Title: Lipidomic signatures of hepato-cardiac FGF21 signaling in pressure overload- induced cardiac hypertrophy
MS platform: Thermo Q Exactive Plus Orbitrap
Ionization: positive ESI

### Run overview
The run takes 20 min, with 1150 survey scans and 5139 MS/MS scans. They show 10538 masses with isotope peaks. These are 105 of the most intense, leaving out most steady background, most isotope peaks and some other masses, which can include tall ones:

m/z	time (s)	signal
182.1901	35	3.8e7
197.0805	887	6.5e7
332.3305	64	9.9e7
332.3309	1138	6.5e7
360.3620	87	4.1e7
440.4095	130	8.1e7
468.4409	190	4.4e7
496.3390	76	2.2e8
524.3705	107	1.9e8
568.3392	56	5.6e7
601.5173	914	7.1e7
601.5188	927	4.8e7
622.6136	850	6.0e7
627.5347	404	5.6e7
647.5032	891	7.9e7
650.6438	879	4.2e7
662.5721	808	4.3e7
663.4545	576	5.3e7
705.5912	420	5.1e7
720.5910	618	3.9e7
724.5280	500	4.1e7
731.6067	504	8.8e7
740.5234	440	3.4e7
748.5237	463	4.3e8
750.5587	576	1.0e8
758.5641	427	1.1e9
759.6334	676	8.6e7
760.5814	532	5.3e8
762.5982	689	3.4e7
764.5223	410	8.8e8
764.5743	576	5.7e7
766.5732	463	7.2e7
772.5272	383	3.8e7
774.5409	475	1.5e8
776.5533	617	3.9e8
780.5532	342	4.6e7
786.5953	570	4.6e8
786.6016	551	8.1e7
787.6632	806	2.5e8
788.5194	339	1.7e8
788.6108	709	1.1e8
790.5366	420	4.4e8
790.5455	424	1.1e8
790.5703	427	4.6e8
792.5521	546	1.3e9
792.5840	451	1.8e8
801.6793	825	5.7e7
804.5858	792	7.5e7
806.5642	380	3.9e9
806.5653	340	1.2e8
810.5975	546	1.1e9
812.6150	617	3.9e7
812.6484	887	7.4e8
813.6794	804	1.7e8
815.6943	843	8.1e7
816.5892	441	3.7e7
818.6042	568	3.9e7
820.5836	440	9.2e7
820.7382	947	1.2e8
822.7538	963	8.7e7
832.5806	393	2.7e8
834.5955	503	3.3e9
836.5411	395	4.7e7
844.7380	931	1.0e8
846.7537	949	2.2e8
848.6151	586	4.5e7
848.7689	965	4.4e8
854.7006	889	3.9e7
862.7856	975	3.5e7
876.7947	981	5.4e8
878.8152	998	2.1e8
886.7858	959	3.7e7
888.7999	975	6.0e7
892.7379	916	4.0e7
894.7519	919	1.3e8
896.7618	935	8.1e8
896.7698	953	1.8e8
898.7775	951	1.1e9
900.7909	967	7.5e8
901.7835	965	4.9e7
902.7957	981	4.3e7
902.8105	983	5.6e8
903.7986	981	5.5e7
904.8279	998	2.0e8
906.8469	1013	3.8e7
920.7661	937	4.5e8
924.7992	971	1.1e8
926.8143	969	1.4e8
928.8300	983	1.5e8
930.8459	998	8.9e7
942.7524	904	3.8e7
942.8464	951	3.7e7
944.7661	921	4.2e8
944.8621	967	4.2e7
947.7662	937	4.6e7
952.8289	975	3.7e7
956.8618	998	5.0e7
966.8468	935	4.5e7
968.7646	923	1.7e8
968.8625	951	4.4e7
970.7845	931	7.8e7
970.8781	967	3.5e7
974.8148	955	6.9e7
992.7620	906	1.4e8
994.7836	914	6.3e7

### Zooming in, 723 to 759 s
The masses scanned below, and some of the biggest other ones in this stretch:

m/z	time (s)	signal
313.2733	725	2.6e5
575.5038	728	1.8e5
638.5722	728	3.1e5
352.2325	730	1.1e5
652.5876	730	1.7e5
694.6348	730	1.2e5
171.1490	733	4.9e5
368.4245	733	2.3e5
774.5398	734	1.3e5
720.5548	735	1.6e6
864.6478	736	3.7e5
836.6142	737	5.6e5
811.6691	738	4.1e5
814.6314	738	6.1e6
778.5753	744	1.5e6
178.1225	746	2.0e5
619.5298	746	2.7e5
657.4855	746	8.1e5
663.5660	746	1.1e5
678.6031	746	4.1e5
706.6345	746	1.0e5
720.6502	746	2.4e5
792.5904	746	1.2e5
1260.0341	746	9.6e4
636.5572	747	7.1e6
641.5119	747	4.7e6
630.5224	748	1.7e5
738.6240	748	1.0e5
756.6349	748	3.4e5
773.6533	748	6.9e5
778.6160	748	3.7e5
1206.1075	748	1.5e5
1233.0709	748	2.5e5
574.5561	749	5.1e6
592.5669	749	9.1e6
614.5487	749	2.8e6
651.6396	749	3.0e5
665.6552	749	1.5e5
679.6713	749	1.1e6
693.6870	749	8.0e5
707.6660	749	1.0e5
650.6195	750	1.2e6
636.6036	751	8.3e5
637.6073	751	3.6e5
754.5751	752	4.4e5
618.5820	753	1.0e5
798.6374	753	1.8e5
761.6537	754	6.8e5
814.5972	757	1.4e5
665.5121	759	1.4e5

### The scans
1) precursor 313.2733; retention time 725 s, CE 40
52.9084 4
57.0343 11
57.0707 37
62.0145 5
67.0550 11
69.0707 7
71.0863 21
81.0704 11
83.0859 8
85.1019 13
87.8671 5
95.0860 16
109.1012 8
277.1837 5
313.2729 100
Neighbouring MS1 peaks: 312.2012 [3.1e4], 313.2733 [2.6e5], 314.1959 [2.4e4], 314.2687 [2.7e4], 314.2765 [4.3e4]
The ion is C19H37O3+. (p = 1.00). Likely class: Glycerolipids.
Peak assignments: 313.2729 C19H37O3+ (precursor); 109.1012 C8H13+; 95.0860 C7H11+; 85.1019 C6H13+; 83.0859 C6H11+; 81.0704 C6H9+; 71.0863 C5H11+; 69.0707 C5H9+; 67.0550 C5H7+; 57.0707 C4H9+; 57.0343 C3H5O+

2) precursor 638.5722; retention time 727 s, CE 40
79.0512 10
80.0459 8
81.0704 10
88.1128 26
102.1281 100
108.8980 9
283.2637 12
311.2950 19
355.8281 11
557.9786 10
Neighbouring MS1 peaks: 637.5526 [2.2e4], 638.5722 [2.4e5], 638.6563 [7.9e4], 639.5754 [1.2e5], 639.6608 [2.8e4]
Tentative composition C39H76NO5+. (p = 0.77). Likely class: Glycerolipids.
Peak assignments: 311.2950 C20H39O2+; 283.2637 C18H35O2+; 81.0704 C6H9+

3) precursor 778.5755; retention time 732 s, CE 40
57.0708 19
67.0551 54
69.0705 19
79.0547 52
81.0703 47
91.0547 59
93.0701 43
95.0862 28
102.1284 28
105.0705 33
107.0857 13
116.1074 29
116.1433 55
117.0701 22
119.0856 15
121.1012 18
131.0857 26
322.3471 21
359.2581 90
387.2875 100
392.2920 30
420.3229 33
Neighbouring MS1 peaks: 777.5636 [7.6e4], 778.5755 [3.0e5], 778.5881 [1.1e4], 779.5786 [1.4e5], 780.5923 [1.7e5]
Tentative composition C45H81NO7P+. (p = 0.52).
Peak assignments: 420.3229 C22H47NO4P+; 392.2920 C20H43NO4P+; 359.2581 C23H35O3+; 322.3471 C22H44N+; 131.0857 C10H11+; 121.1012 C9H13+; 119.0856 C9H11+; 117.0701 C9H9+; 116.1433 C7H18N+; 116.1074 C6H14NO+; 107.0857 C8H11+; 105.0705 C8H9+; 102.1284 C6H16N+; 95.0862 C7H11+; 93.0701 C7H9+; 91.0547 C7H7+; 81.0703 C6H9+; 79.0547 C6H7+; 69.0705 C5H9+; 67.0551 C5H7+; 57.0708 C4H9+

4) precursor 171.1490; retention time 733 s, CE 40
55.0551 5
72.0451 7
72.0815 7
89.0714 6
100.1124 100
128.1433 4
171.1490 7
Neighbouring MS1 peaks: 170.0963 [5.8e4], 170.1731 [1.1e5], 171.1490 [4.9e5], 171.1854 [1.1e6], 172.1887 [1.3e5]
C9H19N2O+; most likely C9H18N2O as [M+H]+. No structure assigned. (p = 0.87) The spectrum may be mixed.
Peak assignments: 171.1490 C9H19N2O+ (precursor); 128.1433 C8H18N+ loss of HNCO; 100.1124 C6H14N+ loss of C3H5NO; 89.0714 C3H9N2O+ loss of C6H10; 72.0815 C4H10N+ loss of C5H9NO; 72.0451 C3H6NO+ loss of C6H13N; 55.0551 C4H7+
Candidates for C9H18N2O [M+H]+, with the chance of each: 2-amino-N-cyclohexylpropanamide, CC(N)C(=O)NC1CCCCC1 0.21; not listed 0.79

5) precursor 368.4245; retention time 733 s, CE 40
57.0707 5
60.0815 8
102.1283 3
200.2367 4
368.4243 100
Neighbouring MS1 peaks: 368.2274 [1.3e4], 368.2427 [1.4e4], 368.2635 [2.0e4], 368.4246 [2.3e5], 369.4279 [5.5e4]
Tentative composition C25H54N+. (p = 0.88). Likely class: Organonitrogen compounds.
Peak assignments: 368.4243 C25H54N+ (precursor); 102.1283 C6H16N+; 60.0815 C3H10N+; 57.0707 C4H9+
Candidates, with the chance of each: docosyl(trimethyl)azanium, CCCCCCCCCCCCCCCCCCCCCC[N+](C)(C)C as [M]+ 0.25; methyltrioctylammonium, CCCCCCCC[N+](C)(CCCCCCCC)CCCCCCCC as [M]+ 0.05; 2-methyl-N,N-dipropyloctadecan-1-amine, CCCCCCCCCCCCCCCCC(C)CN(CCC)CCC as [M+H]+ 0.04; not listed 0.66

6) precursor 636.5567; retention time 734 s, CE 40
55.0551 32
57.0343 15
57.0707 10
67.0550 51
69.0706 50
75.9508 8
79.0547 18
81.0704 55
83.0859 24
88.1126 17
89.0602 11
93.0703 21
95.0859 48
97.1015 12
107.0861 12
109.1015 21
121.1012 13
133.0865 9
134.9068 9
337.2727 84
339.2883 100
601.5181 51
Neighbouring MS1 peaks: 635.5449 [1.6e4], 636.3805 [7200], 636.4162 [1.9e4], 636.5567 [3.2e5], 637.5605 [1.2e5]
The ion is C39H74NO5+. (p = 1.00). Likely class: Glycerolipids.
Peak assignments: 601.5181 C39H69O4+ loss of H2O + NH3; 121.1012 C9H13+; 109.1015 C8H13+; 107.0861 C8H11+; 97.1015 C7H13+; 95.0859 C7H11+; 93.0703 C7H9+; 83.0859 C6H11+; 81.0704 C6H9+; 79.0547 C6H7+; 69.0706 C5H9+; 67.0550 C5H7+; 57.0707 C4H9+; 57.0343 C3H5O+; 55.0551 C4H7+

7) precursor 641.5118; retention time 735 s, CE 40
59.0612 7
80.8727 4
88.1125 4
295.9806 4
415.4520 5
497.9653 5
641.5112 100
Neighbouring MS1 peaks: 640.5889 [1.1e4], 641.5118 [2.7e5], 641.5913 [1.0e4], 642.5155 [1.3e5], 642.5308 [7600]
Appears at about the same time as scan 6, and together they fit one molecule, C39H70O5, as [M+NH4]+ there and [M+Na]+ here. So this ion is probably C39H70NaO5+.

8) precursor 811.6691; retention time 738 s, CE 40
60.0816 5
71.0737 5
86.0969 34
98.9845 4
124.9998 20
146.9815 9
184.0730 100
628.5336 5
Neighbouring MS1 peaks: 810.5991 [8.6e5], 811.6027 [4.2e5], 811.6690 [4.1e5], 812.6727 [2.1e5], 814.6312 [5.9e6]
Probably SM 42:3;O2, C47H91N2O6P, as [M+H]+. (p = 0.77) The spectrum may be mixed.
Peak assignments: 184.0730 C5H15NO4P+; 124.9998 C2H6O4P+; 98.9845 H4O4P+; 86.0969 C5H12N+; 60.0816 C3H10N+

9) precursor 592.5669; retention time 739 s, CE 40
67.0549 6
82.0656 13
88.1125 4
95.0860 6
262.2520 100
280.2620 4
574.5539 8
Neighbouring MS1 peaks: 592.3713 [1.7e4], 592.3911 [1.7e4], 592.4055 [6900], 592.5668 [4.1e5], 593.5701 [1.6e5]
Tentative composition C38H74NO3+. Another ion of the same compound would help confirm this.

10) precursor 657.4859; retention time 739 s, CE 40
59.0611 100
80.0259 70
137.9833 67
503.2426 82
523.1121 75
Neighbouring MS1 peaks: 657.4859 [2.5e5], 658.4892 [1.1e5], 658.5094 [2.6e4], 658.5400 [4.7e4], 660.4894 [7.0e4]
Elutes with scan 6, and the two masses fit one molecule, C39H70O5, as [M+NH4]+ there and [M+K]+ here. That would make the ion C39H70KO5+.

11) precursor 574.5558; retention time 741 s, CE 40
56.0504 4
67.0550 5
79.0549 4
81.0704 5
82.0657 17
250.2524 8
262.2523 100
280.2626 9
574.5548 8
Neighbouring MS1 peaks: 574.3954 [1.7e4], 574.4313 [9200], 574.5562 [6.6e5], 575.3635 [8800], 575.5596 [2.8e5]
Comes out with scan 9, and together they fit one molecule, C38H73NO3, as [M+H]+ there and [M+H-H2O]+ here. The ion is then C38H72NO2+.
Peak assignments: 574.5548 C38H72NO2+ (precursor); 262.2523 C18H32N+; 250.2524 C17H32N+; 82.0657 C5H8N+; 81.0704 C6H9+; 79.0549 C6H7+; 67.0550 C5H7+; 56.0504 C3H6N+

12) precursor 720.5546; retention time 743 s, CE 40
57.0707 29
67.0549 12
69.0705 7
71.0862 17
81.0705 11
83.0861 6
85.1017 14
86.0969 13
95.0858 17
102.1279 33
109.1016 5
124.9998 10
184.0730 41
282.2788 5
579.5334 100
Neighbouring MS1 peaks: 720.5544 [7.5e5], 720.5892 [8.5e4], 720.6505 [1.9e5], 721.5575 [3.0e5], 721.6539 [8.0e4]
The ion is C39H79NO8P+. (p = 1.00). Likely class: Glycerophospholipids.
Peak assignments: 579.5334 C37H71O4+; 282.2788 C18H36NO+; 184.0730 C5H15NO4P+; 124.9998 C2H6O4P+; 109.1016 C8H13+; 102.1279 C6H16N+; 95.0858 C7H11+; 86.0969 C5H12N+; 85.1017 C6H13+; 83.0861 C6H11+; 81.0705 C6H9+; 71.0862 C5H11+; 69.0705 C5H9+; 67.0549 C5H7+; 57.0707 C4H9+

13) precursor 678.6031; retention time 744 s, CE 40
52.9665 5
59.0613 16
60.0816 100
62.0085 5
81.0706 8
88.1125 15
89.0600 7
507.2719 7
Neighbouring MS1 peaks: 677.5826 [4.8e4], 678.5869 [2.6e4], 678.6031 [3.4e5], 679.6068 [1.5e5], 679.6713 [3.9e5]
Fragments with one fitting formula: 89.0600 C4H9O2+, 88.1125 C5H14N+, 81.0706 C6H9+, 60.0816 C3H10N+, 59.0613 C2H7N2+.

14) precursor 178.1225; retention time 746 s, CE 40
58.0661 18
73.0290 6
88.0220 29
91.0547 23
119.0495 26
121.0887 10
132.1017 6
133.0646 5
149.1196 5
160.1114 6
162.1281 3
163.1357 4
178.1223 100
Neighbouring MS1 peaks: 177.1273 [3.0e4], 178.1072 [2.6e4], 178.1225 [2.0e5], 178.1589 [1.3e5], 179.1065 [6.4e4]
The ion is C11H16NO+. (p = 1.00) The spectrum may be mixed.
Peak assignments: 178.1223 C11H16NO+ (precursor); 149.1196 C10H15N+•; 133.0646 C9H9O+ loss of C2H7N; 121.0887 C8H11N+•; 119.0495 C8H7O+ loss of C3H9N; 91.0547 C7H7+ loss of C4H9NO; 58.0661 C3H8N+
Candidates for C11H16NO [M]+, with the chance of each: trimethyl(phenacyl)azanium, C[N+](C)(C)CC(=O)c1ccccc1 0.29; trimethyl-(2-oxo-1-phenylethyl)azanium, C[N+](C)(C)C(C=O)c1ccccc1 0.06; (4-formylphenyl)methyl-trimethylazanium, C[N+](C)(C)Cc1ccc(C=O)cc1 0.05; not listed 0.60

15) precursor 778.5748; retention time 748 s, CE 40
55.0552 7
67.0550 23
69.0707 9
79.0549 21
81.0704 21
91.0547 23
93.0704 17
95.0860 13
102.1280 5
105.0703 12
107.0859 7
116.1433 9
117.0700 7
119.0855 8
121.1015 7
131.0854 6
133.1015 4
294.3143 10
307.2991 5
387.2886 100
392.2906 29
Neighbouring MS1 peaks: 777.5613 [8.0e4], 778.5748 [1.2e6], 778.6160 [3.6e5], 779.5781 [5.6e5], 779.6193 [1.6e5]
The ion is C45H81NO7P+. (p = 1.00). Likely class: Glycerophospholipids.
Peak assignments: 387.2886 C25H39O3+; 307.2991 C21H39O+; 133.1015 C10H13+; 131.0854 C10H11+; 121.1015 C9H13+; 119.0855 C9H11+; 117.0700 C9H9+; 116.1433 C7H18N+; 107.0859 C8H11+; 105.0703 C8H9+; 102.1280 C6H16N+; 95.0860 C7H11+; 93.0704 C7H9+; 91.0547 C7H7+; 81.0704 C6H9+; 79.0549 C6H7+; 69.0707 C5H9+; 67.0550 C5H7+; 55.0552 C4H7+

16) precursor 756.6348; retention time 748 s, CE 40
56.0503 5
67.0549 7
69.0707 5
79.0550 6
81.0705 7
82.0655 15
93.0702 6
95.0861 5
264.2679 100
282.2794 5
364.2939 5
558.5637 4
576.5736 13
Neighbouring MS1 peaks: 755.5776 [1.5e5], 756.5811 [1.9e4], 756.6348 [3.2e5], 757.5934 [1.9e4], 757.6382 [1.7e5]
hexosylceramide; HexCer 18:1;O2/20:0; C44H85NO8; [M+H]+.
Peak assignments: 576.5736 C38H74NO2+; 558.5637 C38H72NO+; 282.2794 C18H36NO+; 264.2679 C18H34N+; 95.0861 C7H11+; 93.0702 C7H9+; 82.0655 C5H8N+; 81.0705 C6H9+; 79.0550 C6H7+; 69.0707 C5H9+; 67.0549 C5H7+; 56.0503 C3H6N+

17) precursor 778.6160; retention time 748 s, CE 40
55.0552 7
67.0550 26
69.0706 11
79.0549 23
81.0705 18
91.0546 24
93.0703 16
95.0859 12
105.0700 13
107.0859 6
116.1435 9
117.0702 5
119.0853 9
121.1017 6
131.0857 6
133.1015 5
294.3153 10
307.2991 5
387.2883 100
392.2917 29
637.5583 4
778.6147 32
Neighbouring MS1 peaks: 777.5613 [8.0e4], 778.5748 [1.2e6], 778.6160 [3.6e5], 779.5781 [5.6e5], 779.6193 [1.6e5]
Elutes with scan 16, and together they fit one molecule, C44H85NO8, as [M+H]+ there and [M+Na]+ here. [M+Na]+ of HexCer 38:1;O2, C44H85NO8. Another ion of the same compound would help confirm this. (p = 0.92).
Peak assignments: 778.6147 C44H85NNaO8+ (precursor); 294.3153 C20H40N+; 133.1015 C10H13+; 131.0857 C10H11+; 121.1017 C9H13+; 119.0853 C9H11+; 117.0702 C9H9+; 116.1435 C7H18N+; 107.0859 C8H11+; 105.0700 C8H9+; 95.0859 C7H11+; 93.0703 C7H9+; 91.0546 C7H7+; 81.0705 C6H9+; 79.0549 C6H7+; 69.0706 C5H9+; 67.0550 C5H7+; 55.0552 C4H7+

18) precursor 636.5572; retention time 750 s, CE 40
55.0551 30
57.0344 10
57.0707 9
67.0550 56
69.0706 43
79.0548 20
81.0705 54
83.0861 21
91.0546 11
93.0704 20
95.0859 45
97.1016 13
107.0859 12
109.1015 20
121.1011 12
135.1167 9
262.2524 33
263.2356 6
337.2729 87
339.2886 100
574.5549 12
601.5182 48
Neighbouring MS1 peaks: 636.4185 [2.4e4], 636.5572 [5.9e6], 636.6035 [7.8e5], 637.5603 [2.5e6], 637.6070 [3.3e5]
The ion is C39H74NO5+. (p = 1.00). Likely class: Glycerolipids.
Peak assignments: 601.5182 C39H69O4+ loss of H2O + NH3; 574.5549 C38H72NO2+ loss of CH2O3; 339.2886 C21H39O3+; 337.2729 C21H37O3+; 262.2524 C18H32N+; 135.1167 C10H15+; 121.1011 C9H13+; 109.1015 C8H13+; 107.0859 C8H11+; 97.1016 C7H13+; 95.0859 C7H11+; 93.0704 C7H9+; 91.0546 C7H7+; 83.0861 C6H11+; 81.0705 C6H9+; 79.0548 C6H7+; 69.0706 C5H9+; 67.0550 C5H7+; 57.0707 C4H9+; 57.0344 C3H5O+; 55.0551 C4H7+

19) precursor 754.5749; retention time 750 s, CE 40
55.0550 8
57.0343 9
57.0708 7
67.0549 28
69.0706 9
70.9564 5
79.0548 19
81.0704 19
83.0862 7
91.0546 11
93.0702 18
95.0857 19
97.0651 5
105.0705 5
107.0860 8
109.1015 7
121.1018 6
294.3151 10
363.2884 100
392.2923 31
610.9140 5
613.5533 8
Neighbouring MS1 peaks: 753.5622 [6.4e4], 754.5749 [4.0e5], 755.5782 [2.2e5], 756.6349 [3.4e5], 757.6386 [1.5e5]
C43H81NO7P+; most likely C43H80NO7P as [M+H]+. No structure assigned. (p = 0.97). Likely class: Glycerophospholipids.
Peak assignments: 392.2923 C20H43NO4P+; 363.2884 C23H39O3+; 294.3151 C20H40N+; 121.1018 C9H13+; 109.1015 C8H13+; 107.0860 C8H11+; 105.0705 C8H9+; 97.0651 C6H9O+; 95.0857 C7H11+; 93.0702 C7H9+; 91.0546 C7H7+; 83.0862 C6H11+; 81.0704 C6H9+; 79.0548 C6H7+; 69.0706 C5H9+; 67.0549 C5H7+; 57.0708 C4H9+; 57.0343 C3H5O+; 55.0550 C4H7+

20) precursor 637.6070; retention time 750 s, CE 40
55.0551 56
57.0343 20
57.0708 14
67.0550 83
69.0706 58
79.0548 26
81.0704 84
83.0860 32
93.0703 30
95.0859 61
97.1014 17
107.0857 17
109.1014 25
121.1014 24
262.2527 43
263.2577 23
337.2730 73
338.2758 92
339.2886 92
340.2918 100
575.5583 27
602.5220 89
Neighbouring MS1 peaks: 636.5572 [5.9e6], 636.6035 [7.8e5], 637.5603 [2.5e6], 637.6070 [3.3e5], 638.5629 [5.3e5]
Fragments with one fitting formula: 121.1014 C9H13+, 109.1014 C8H13+, 107.0857 C8H11+, 97.1014 C7H13+, 95.0859 C7H11+, 93.0703 C7H9+, 83.0860 C6H11+, 81.0704 C6H9+, 79.0548 C6H7+, 69.0706 C5H9+, 67.0550 C5H7+, 57.0708 C4H9+, 57.0343 C3H5O+, 55.0551 C4H7+. The spectrum may be mixed.

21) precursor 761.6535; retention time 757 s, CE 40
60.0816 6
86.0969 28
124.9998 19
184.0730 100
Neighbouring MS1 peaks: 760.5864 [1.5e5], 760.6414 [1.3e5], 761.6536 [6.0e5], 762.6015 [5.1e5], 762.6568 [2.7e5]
Level 3: SM 38:0;O2 | C43H89N2O6P | [M+H]+.
Peak assignments: 184.0730 C5H15NO4P+; 124.9998 C2H6O4P+; 86.0969 C5H12N+; 60.0816 C3H10N+

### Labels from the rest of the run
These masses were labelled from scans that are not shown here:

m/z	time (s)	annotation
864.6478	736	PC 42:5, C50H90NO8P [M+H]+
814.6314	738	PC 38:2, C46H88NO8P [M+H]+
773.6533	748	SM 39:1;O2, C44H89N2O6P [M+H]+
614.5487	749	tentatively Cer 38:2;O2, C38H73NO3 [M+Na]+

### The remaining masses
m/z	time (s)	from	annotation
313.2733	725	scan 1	C19H37O3+
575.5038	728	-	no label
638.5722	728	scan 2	tentatively C39H76NO5+
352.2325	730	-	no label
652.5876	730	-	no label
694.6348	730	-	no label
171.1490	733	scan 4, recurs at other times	probably C9H18N2O [M+H]+ (the spectrum may be mixed) (perhaps background, or a peak's tail)
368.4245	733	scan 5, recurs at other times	tentatively C25H54N+ (perhaps background, or a peak's tail)
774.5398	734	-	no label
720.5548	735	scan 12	C39H79NO8P+
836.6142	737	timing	probably [M+Na]+ of the molecule that gives 814.6314 (PC 38:2)
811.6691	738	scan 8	likely SM 42:3;O2, C47H91N2O6P [M+H]+ (the spectrum may be mixed)
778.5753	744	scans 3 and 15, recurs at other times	tentatively C45H81NO7P+ (perhaps background, or a peak's tail)
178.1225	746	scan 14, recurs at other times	C11H16NO+ (the spectrum may be mixed) (perhaps background, or a peak's tail)
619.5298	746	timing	probably [M+H]+ of the molecule that gives 636.5572 (C39H70O5)
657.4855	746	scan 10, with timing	probably [M+K]+ of the molecule that gives 636.5572 (C39H70O5)
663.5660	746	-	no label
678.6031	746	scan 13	no label
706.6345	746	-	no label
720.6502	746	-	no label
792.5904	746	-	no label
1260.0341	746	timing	probably [2M+Na]+ of the molecule that gives 636.5572 (C39H70O5)
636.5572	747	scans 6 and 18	C39H74NO5+, which with 619.5298, 641.5119, 657.4855 and 1260.0341 fits [M+NH4]+ of C39H70O5
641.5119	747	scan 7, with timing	probably [M+Na]+ of the molecule that gives 636.5572 (C39H70O5)
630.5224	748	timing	probably [M+K]+ of the molecule that gives 614.5487 (tentatively Cer 38:2;O2)
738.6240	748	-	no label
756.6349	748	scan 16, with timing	probably [M+H]+ of the molecule that gives 778.6160 (likely HexCer 38:1;O2)
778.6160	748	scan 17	likely HexCer 38:1;O2, C44H85NO8 [M+Na]+
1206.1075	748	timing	probably [2M+Na]+ of the molecule that gives 614.5487 (tentatively Cer 38:2;O2)
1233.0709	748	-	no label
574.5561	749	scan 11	C38H72NO2+
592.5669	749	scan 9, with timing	probably [M+H]+ of the molecule that gives 614.5487 (tentatively Cer 38:2;O2)
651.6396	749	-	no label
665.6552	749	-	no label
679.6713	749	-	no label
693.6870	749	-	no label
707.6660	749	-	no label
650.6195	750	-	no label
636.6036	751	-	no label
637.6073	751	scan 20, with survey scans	probably an isotope peak of 636.6036
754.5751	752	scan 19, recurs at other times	probably C43H80NO7P [M+H]+ (perhaps background, or a peak's tail)
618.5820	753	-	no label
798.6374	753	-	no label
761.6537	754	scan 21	SM 38:0;O2, C43H89N2O6P [M+H]+
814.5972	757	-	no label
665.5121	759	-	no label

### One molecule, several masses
- At 738 s, 2 masses probably come from one molecule, PC 38:2 (C46H88NO8P): 814.6314 [M+H]+ and 836.6142 [M+Na]+.
- At 747 s, 5 masses probably come from one molecule, C39H70O5: 636.5572 [M+NH4]+, 619.5298 [M+H]+, 641.5119 [M+Na]+, 657.4855 [M+K]+ and 1260.0341 [2M+Na]+.
- At 748 s, 2 masses probably come from one molecule, likely HexCer 38:1;O2 (C44H85NO8): 778.6160 [M+Na]+ and 756.6349 [M+H]+.
- At 749 s, 4 masses probably come from one molecule, tentatively Cer 38:2;O2 (C38H73NO3): 614.5487 [M+Na]+, 592.5669 [M+H]+, 630.5224 [M+K]+ and 1206.1075 [2M+Na]+.